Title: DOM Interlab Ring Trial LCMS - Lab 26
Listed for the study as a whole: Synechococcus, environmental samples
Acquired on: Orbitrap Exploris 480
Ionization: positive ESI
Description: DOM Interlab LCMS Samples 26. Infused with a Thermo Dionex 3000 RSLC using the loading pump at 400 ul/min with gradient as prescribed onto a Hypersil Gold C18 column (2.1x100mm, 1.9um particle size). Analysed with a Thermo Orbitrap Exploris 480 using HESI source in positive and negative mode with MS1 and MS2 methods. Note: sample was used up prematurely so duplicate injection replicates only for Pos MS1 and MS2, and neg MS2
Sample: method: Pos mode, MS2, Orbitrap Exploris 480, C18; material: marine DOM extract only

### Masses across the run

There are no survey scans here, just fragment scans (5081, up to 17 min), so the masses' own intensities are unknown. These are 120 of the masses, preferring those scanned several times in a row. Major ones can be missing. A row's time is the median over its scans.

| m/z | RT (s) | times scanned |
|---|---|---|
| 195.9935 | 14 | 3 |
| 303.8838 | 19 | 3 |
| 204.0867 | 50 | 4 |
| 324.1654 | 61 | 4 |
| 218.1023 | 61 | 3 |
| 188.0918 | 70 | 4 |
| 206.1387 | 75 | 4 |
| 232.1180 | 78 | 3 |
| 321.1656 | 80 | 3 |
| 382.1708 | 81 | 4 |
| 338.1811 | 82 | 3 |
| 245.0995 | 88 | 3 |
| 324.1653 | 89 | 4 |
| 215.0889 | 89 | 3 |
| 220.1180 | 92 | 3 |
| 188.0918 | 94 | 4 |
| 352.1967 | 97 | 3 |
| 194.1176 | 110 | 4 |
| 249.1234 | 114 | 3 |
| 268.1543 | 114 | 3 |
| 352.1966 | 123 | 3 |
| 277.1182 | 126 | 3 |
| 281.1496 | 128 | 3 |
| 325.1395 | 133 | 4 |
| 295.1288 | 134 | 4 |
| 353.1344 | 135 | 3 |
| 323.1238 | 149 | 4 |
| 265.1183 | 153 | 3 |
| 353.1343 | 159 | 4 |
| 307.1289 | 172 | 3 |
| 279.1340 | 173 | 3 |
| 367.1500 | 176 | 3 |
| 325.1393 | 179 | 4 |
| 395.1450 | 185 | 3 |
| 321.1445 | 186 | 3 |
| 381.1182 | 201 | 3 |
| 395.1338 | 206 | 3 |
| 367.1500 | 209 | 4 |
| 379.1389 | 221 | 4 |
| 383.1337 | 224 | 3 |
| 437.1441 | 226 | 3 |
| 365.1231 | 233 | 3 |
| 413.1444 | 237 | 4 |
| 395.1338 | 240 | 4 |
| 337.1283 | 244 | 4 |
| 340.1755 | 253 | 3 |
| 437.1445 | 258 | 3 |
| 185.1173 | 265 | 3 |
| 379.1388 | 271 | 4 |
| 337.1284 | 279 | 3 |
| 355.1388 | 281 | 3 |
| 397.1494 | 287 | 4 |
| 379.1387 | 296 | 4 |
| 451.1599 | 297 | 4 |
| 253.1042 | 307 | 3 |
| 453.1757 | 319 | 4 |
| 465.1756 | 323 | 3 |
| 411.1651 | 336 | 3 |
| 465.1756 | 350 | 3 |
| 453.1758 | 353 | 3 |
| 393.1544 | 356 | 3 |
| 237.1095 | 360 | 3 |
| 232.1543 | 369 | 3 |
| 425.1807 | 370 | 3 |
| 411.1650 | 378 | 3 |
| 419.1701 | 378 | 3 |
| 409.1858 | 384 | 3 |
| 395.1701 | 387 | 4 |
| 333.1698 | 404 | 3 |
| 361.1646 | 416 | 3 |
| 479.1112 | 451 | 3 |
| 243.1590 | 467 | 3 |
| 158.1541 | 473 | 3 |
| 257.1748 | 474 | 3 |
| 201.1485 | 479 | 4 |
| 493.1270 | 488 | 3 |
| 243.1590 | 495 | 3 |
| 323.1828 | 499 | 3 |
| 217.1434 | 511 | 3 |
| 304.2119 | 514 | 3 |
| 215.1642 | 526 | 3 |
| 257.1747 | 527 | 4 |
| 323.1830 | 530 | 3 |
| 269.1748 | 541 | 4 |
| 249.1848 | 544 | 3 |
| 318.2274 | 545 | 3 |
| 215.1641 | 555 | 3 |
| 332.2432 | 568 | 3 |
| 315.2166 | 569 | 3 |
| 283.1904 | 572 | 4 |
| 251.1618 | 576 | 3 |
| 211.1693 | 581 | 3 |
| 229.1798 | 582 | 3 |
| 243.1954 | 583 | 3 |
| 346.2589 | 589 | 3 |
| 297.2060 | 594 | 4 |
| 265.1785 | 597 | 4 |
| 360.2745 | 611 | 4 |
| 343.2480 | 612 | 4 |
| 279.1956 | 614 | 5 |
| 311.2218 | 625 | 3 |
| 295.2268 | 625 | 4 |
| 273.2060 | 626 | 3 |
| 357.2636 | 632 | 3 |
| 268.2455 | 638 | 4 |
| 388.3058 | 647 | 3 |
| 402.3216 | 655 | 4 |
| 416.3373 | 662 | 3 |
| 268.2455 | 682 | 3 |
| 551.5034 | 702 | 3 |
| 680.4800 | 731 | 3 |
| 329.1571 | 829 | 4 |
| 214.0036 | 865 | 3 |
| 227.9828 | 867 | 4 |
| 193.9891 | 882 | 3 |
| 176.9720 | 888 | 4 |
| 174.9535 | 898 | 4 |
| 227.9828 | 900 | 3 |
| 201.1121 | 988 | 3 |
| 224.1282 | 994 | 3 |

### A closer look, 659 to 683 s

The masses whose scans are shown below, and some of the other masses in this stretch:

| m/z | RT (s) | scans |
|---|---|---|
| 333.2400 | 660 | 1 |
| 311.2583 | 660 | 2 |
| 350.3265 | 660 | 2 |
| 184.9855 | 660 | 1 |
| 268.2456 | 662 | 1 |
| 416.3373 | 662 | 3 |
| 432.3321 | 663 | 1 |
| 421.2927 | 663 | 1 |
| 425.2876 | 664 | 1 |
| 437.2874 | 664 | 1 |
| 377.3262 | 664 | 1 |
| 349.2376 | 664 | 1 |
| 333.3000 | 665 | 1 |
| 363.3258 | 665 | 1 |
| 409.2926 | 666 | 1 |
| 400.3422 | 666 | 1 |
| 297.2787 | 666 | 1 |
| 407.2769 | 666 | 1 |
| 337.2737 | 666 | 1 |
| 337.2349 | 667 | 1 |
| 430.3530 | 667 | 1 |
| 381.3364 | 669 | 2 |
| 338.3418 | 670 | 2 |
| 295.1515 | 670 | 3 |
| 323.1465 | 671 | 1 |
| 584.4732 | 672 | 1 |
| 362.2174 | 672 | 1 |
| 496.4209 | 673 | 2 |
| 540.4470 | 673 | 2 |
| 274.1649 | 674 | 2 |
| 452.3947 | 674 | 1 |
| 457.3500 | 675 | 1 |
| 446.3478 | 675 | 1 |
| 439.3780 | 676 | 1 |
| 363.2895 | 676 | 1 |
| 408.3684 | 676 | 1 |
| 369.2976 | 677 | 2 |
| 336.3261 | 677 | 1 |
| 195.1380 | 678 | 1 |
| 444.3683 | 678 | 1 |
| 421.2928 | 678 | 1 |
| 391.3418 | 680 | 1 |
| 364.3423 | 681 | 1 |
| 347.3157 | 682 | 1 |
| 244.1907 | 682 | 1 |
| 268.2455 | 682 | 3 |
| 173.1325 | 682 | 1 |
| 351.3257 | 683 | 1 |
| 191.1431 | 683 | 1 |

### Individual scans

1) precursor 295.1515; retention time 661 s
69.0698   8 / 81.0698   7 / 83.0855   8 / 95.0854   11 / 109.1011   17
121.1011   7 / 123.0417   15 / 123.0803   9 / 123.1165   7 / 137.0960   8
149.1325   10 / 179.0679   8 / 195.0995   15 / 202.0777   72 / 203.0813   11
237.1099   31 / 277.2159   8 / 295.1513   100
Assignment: Reads as magnesium adduct ion (MgC16H24O2Na+). (p = 0.56)

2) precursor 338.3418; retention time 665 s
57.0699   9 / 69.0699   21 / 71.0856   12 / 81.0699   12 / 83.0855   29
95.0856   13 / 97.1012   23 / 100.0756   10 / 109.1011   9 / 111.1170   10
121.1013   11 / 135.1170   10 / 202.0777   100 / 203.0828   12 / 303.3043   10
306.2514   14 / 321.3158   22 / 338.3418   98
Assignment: Ion formula C22H44NO+; adduct and structure open. (p = 0.99).
Annotated peaks:
m/z 338.3418 C22H44NO+ (precursor)
m/z 321.3158 C22H41O+ (NH3 lost)
m/z 303.3043 C22H39+ (H2O + NH3 lost)
m/z 135.1170 C10H15+
m/z 121.1013 C9H13+
m/z 111.1170 C8H15+
m/z 109.1011 C8H13+
m/z 100.0756 C5H10NO+
m/z 97.1012 C7H13+
m/z 95.0856 C7H11+
m/z 83.0855 C6H11+
m/z 81.0699 C6H9+
m/z 71.0856 C5H11+
m/z 69.0699 C5H9+
m/z 57.0699 C4H9+

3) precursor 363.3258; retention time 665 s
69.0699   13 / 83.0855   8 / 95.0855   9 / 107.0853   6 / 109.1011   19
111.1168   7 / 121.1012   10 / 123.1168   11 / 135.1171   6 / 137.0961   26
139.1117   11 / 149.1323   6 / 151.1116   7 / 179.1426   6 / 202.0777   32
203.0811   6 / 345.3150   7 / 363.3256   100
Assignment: Tentative composition C24H43O2+. (p = 0.75).
Annotated peaks:
m/z 363.3256 C24H43O2+ (precursor)
m/z 345.3150 C24H41O+ (H2O lost)
m/z 179.1426 C12H19O+
m/z 151.1116 C10H15O+
m/z 149.1323 C11H17+
m/z 139.1117 C9H15O+
m/z 137.0961 C9H13O+
m/z 135.1171 C10H15+
m/z 123.1168 C9H15+
m/z 121.1012 C9H13+
m/z 111.1168 C8H15+
m/z 109.1011 C8H13+
m/z 107.0853 C8H11+
m/z 95.0855 C7H11+
m/z 83.0855 C6H11+
m/z 69.0699 C5H9+

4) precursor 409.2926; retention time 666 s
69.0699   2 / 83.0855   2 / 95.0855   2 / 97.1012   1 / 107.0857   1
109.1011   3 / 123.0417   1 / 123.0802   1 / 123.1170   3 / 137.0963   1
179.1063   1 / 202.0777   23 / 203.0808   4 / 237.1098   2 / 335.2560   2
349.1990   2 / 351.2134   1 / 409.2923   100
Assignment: Low-mass fragments fit 137.0963 C9H13O+, 123.1170 C9H15+, 109.1011 C8H13+, 97.1012 C7H13+, 95.0855 C7H11+, 83.0855 C6H11+, 69.0699 C5H9+. Candidate ion formulas, none certain: C22H42NaO5+, score 0.10. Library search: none.

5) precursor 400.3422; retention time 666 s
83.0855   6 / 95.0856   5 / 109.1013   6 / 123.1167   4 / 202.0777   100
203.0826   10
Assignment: Ion C23H46NO4+, likely [M+NH4]+ of C23H42O4; structure open.

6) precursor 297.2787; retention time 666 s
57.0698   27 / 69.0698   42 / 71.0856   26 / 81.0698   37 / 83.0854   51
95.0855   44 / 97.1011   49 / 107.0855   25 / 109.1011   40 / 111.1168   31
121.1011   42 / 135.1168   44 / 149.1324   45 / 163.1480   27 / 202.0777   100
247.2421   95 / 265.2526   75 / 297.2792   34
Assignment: Ion C19H37O2+, likely [M+H]+ of C19H36O2; structure open. (p = 0.85).
Annotated peaks:
m/z 297.2792 C19H37O2+ (precursor)
m/z 265.2526 C18H33O+ (CH4O lost)
m/z 247.2421 C18H31+
m/z 163.1480 C12H19+
m/z 149.1324 C11H17+
m/z 135.1168 C10H15+
m/z 121.1011 C9H13+
m/z 111.1168 C8H15+
m/z 109.1011 C8H13+
m/z 107.0855 C8H11+
m/z 97.1011 C7H13+
m/z 95.0855 C7H11+
m/z 83.0854 C6H11+
m/z 81.0698 C6H9+
m/z 71.0856 C5H11+
m/z 69.0698 C5H9+
m/z 57.0698 C4H9+

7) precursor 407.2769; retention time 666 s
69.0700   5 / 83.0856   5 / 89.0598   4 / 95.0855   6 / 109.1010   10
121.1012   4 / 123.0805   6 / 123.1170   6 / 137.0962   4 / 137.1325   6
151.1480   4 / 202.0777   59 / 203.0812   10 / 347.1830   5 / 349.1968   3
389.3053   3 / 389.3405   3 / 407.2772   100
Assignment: Tentative composition C22H40NaO5+. This ion alone may not settle the call.

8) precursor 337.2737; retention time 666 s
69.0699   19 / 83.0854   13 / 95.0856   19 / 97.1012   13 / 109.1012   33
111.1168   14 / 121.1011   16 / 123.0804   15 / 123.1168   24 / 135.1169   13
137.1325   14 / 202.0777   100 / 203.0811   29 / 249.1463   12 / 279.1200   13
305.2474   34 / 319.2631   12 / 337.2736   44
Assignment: Ion C21H37O3+, likely [M+H]+ of C21H36O3; structure open. (p = 0.71).
Annotated peaks:
m/z 337.2736 C21H37O3+ (precursor)
m/z 319.2631 C21H35O2+ (H2O lost)
m/z 305.2474 C20H33O2+ (CH4O lost)
m/z 137.1325 C10H17+
m/z 135.1169 C10H15+
m/z 123.1168 C9H15+
m/z 121.1011 C9H13+
m/z 111.1168 C8H15+
m/z 109.1012 C8H13+
m/z 97.1012 C7H13+
m/z 95.0856 C7H11+
m/z 83.0854 C6H11+
m/z 69.0699 C5H9+

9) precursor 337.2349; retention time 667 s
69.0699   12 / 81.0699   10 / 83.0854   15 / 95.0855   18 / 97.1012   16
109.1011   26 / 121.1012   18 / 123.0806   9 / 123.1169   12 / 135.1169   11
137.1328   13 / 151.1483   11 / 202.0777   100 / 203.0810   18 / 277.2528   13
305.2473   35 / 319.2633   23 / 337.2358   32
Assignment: Ion formula C18H34NaO4+; adduct and structure open. This ion alone may not settle the call.

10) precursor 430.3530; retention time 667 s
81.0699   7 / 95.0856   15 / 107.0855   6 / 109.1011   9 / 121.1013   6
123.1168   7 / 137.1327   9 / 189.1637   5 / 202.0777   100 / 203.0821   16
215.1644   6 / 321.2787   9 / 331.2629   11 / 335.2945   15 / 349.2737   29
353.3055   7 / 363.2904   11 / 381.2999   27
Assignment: Ion C24H48NO5+, likely [M+NH4]+ of C24H44O5; structure open.

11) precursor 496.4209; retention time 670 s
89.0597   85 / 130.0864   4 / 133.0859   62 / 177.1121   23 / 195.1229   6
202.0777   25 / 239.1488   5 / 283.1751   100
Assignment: Ion C26H58NO7+, likely [M+NH4]+ of C26H54O7; structure open. (p = 0.91). Class: Organooxygen compounds.
Annotated peaks:
m/z 283.1751 C12H27O7+
m/z 239.1488 C10H23O6+
m/z 195.1229 C8H19O5+

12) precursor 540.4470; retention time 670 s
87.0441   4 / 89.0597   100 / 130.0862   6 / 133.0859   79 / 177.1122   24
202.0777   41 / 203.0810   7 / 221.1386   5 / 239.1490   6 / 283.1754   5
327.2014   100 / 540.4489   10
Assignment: [M+NH4]+ of C28H58O8; a weak lead is CCCCCCCCCCCCCCOCCOCCOCCOCCOCCOCCOCCO or something close to it. (p = 0.59). Class: Organooxygen compounds.
Annotated peaks:
m/z 540.4489 C28H62NO8+ (precursor)
m/z 327.2014 C14H31O8+
m/z 283.1754 C12H27O7+
m/z 239.1490 C10H23O6+
m/z 87.0441 C4H7O2+

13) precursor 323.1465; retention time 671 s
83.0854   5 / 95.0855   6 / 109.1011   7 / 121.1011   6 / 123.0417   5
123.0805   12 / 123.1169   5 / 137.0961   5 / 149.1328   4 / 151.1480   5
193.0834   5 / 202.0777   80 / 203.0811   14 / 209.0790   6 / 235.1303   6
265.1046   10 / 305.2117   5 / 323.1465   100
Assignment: Tentative composition C15H24NaO6+.

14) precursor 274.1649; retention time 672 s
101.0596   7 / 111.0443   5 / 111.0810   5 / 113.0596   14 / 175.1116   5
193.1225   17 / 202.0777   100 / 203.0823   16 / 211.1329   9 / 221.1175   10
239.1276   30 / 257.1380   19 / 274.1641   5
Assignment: Ion C13H24NO5+, likely [M+NH4]+ of C13H20O5; structure open.

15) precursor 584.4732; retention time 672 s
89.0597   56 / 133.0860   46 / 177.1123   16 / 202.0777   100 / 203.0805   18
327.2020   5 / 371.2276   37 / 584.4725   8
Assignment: Ion C30H66NO9+, likely [M+NH4]+ of C30H62O9; structure open. (p = 0.80).
Annotated peaks:
m/z 584.4725 C30H66NO9+ (precursor)
m/z 371.2276 C16H35O9+
m/z 327.2020 C14H31O8+
m/z 177.1123 C8H17O4+
m/z 133.0860 C6H13O3+
m/z 89.0597 C4H9O2+
Chance of each structure for C30H62O9 [M+NH4]+:
CCCCCCCCCCCCCCOCCOCCOCCOCCOCCOCCOCCOCCO 0.15
CCCCCCCCCCCCC(C)OCCOCCOCCOCCOCCOCCOCCOCCO (in silico) 0.04
not listed 0.81

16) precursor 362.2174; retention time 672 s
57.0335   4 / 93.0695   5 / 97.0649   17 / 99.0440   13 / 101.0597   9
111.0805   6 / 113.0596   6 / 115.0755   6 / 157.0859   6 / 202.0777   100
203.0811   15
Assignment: Ion formula C17H32NO7+; adduct and structure open. This ion alone may not settle the call. Much of the strong signal is not assigned to this ion.

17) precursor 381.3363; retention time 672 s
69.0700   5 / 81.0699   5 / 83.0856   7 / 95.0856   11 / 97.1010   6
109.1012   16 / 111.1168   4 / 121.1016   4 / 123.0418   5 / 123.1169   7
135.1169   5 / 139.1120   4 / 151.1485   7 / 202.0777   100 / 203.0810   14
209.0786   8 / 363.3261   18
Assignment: Ion formula C24H45O3+; adduct and structure open.

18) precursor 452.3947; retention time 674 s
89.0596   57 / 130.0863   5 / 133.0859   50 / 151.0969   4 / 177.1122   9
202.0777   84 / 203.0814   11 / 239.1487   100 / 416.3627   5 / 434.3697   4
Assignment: Ion C24H54NO6+, likely [M+NH4]+ of C24H50O6; structure open. (p = 0.92).
Annotated peaks:
m/z 239.1487 C10H23O6+
m/z 151.0969 C6H15O4+

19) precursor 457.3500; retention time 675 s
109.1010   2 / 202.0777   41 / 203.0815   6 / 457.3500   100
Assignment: Elutes with scan 18, and the two masses fit one molecule, C24H50O6, as [M+NH4]+ there and [M+Na]+ here. The ion is then C24H50NaO6+.

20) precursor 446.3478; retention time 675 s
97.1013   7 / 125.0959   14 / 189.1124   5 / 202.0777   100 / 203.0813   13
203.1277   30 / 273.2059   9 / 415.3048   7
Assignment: Tentative composition C24H48NO6+. The call may need more than this one scan.

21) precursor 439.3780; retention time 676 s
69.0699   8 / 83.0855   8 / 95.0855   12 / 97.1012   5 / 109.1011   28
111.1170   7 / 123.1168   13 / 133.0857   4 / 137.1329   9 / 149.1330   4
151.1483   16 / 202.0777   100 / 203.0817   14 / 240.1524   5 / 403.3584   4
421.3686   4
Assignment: Tentative composition C27H51O4+.

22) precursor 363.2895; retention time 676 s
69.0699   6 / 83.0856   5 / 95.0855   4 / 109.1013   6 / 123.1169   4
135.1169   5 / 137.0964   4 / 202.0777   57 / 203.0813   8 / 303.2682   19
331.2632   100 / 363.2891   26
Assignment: Ion formula C23H39O3+; adduct and structure open. (p = 0.98).
Annotated peaks:
m/z 363.2891 C23H39O3+ (precursor)
m/z 331.2632 C22H35O2+ (CH4O lost)
m/z 303.2682 C21H35O+ (C2H4O2 lost)
m/z 137.0964 C9H13O+
m/z 135.1169 C10H15+
m/z 123.1169 C9H15+
m/z 109.1013 C8H13+
m/z 95.0855 C7H11+
m/z 83.0856 C6H11+
m/z 69.0699 C5H9+

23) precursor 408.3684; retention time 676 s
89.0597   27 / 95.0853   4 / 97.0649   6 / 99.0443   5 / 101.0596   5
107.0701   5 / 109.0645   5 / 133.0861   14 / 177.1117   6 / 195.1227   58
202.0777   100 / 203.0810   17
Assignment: Ion C22H50NO5+, likely [M+NH4]+ of C22H46O5; structure open.

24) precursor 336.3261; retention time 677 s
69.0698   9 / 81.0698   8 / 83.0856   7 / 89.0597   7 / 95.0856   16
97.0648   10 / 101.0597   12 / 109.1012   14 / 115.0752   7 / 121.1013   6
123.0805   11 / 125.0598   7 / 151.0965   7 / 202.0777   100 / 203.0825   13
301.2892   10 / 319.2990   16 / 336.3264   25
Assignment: Tentative composition C22H42NO+. This ion alone may not settle the call.

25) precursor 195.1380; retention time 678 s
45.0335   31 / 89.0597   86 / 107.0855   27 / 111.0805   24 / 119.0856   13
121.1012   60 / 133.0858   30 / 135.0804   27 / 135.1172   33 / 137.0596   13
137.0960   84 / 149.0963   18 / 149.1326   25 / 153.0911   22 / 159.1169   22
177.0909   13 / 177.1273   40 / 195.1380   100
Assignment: Ion C12H19O2+, likely [M+H]+ of C12H18O2; structure open. (p = 0.87).
Annotated peaks:
m/z 195.1380 C12H19O2+ (precursor)
m/z 177.1273 C12H17O+ (H2O lost)
m/z 159.1169 C12H15+ (2 H2O lost)
m/z 153.0911 C9H13O2+ (C3H6 lost)
m/z 149.1326 C11H17+ (CH2O2 lost)
m/z 149.0963 C10H13O+ (C2H6O lost)
m/z 137.0960 C9H13O+ (C3H6O lost)
m/z 137.0596 C8H9O2+ (C4H10 lost)
m/z 135.1172 C10H15+ (C2H4O2 lost)
m/z 135.0804 C9H11O+ (C3H8O lost)
m/z 121.1012 C9H13+ (C3H6O2 lost)
m/z 119.0856 C9H11+ (C3H8O2 lost)
m/z 111.0805 C7H11O+ (C5H8O lost)
m/z 107.0855 C8H11+ (C4H8O2 lost)
m/z 45.0335 C2H5O+

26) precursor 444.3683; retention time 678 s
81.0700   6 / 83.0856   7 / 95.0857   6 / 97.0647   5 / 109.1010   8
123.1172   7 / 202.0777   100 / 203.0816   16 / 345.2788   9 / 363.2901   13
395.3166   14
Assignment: Tentative composition C25H50NO5+.

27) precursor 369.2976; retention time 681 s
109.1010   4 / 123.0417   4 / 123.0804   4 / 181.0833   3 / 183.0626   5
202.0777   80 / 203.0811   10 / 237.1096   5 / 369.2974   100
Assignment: Tentative composition C20H42NaO4+. This ion alone may not settle the call.

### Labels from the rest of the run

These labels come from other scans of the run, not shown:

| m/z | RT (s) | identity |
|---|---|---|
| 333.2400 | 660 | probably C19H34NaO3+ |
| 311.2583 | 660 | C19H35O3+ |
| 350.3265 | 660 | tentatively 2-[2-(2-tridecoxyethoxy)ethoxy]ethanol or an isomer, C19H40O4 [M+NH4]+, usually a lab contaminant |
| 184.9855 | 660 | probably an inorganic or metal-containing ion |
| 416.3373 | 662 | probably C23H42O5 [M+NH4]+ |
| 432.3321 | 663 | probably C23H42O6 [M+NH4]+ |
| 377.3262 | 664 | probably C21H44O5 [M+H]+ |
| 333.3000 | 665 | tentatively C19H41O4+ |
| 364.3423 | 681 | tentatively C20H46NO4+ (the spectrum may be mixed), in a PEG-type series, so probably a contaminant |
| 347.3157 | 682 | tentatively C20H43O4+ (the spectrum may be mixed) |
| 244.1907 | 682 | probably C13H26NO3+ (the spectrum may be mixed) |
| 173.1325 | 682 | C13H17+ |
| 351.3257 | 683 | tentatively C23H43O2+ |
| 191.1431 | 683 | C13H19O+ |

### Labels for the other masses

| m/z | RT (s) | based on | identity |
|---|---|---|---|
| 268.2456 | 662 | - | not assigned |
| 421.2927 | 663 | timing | probably [M+Na]+ of the molecule that gives 416.3373 (C23H42O5) |
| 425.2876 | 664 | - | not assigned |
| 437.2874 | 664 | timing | probably [M+Na]+ of the molecule that gives 432.3321 (C23H42O6) |
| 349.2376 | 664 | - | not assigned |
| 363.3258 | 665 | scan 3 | tentatively C24H43O2+ |
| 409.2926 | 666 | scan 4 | not assigned |
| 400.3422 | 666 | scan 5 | probably C23H42O4 [M+NH4]+ |
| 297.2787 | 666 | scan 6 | probably C19H36O2 [M+H]+ |
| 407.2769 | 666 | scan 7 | tentatively C22H40NaO5+ |
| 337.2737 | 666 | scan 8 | probably C21H36O3 [M+H]+ |
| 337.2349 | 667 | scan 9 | probably C18H34NaO4+ |
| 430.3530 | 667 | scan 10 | probably C24H44O5 [M+NH4]+ |
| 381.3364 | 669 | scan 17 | probably C24H45O3+ |
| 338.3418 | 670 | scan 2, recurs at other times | C22H44NO+ (perhaps background, or a peak's tail) |
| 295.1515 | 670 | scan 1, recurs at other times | probably a magnesium adduct ion (perhaps background, or a peak's tail) |
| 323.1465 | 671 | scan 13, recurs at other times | tentatively C15H24NaO6+ (perhaps background, or a peak's tail) |
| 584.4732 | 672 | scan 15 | probably C30H62O9 [M+NH4]+, in a PEG-type series, so probably a contaminant |
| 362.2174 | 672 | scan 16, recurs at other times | probably C17H32NO7+ (the spectrum may be mixed) (perhaps background, or a peak's tail) |
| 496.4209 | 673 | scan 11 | probably C26H54O7 [M+NH4]+, in a PEG-type series, so probably a contaminant |
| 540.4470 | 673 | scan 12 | tentatively CCCCCCCCCCCCCCOCCOCCOCCOCCOCCOCCOCCO or an isomer, C28H58O8 [M+NH4]+, usually a lab contaminant |
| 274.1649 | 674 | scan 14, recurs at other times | probably C13H20O5 [M+NH4]+ (perhaps background, or a peak's tail) |
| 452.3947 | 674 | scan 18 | probably C24H50O6 [M+NH4]+, in a PEG-type series, so probably a contaminant |
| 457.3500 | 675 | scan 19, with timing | probably [M+Na]+ of the molecule that gives 452.3947 (C24H50O6), in a PEG-type series, so probably a contaminant |
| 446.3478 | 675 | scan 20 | tentatively C24H48NO6+ |
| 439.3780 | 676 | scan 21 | tentatively C27H51O4+ |
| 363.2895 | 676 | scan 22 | C23H39O3+ |
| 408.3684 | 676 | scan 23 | probably C22H46O5 [M+NH4]+, in a PEG-type series, so probably a contaminant |
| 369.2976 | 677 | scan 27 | tentatively C20H42NaO4+ |
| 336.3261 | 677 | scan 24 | tentatively C22H42NO+ |
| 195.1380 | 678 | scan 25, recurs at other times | probably C12H18O2 [M+H]+ (perhaps background, or a peak's tail) |
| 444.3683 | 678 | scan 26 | tentatively C25H50NO5+ |
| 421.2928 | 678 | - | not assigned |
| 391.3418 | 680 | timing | probably [M+H]+ of the molecule that gives 408.3684 (C22H46O5), in a PEG-type series, so probably a contaminant |
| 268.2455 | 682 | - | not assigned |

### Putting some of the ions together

- At 662 s, 2 masses probably come from one molecule, C23H42O5: 416.3373 [M+NH4]+ and 421.2927 [M+Na]+.
- At 663 s, 2 masses probably come from one molecule, C23H42O6: 432.3321 [M+NH4]+ and 437.2874 [M+Na]+.
- At 674 s, 2 masses probably come from one molecule, C24H50O6, in a PEG-type series, so probably a contaminant: 452.3947 [M+NH4]+ and 457.3500 [M+Na]+.
- At 676 s, 2 masses probably come from one molecule, C22H46O5, in a PEG-type series, so probably a contaminant: 408.3684 [M+NH4]+ and 391.3418 [M+H]+.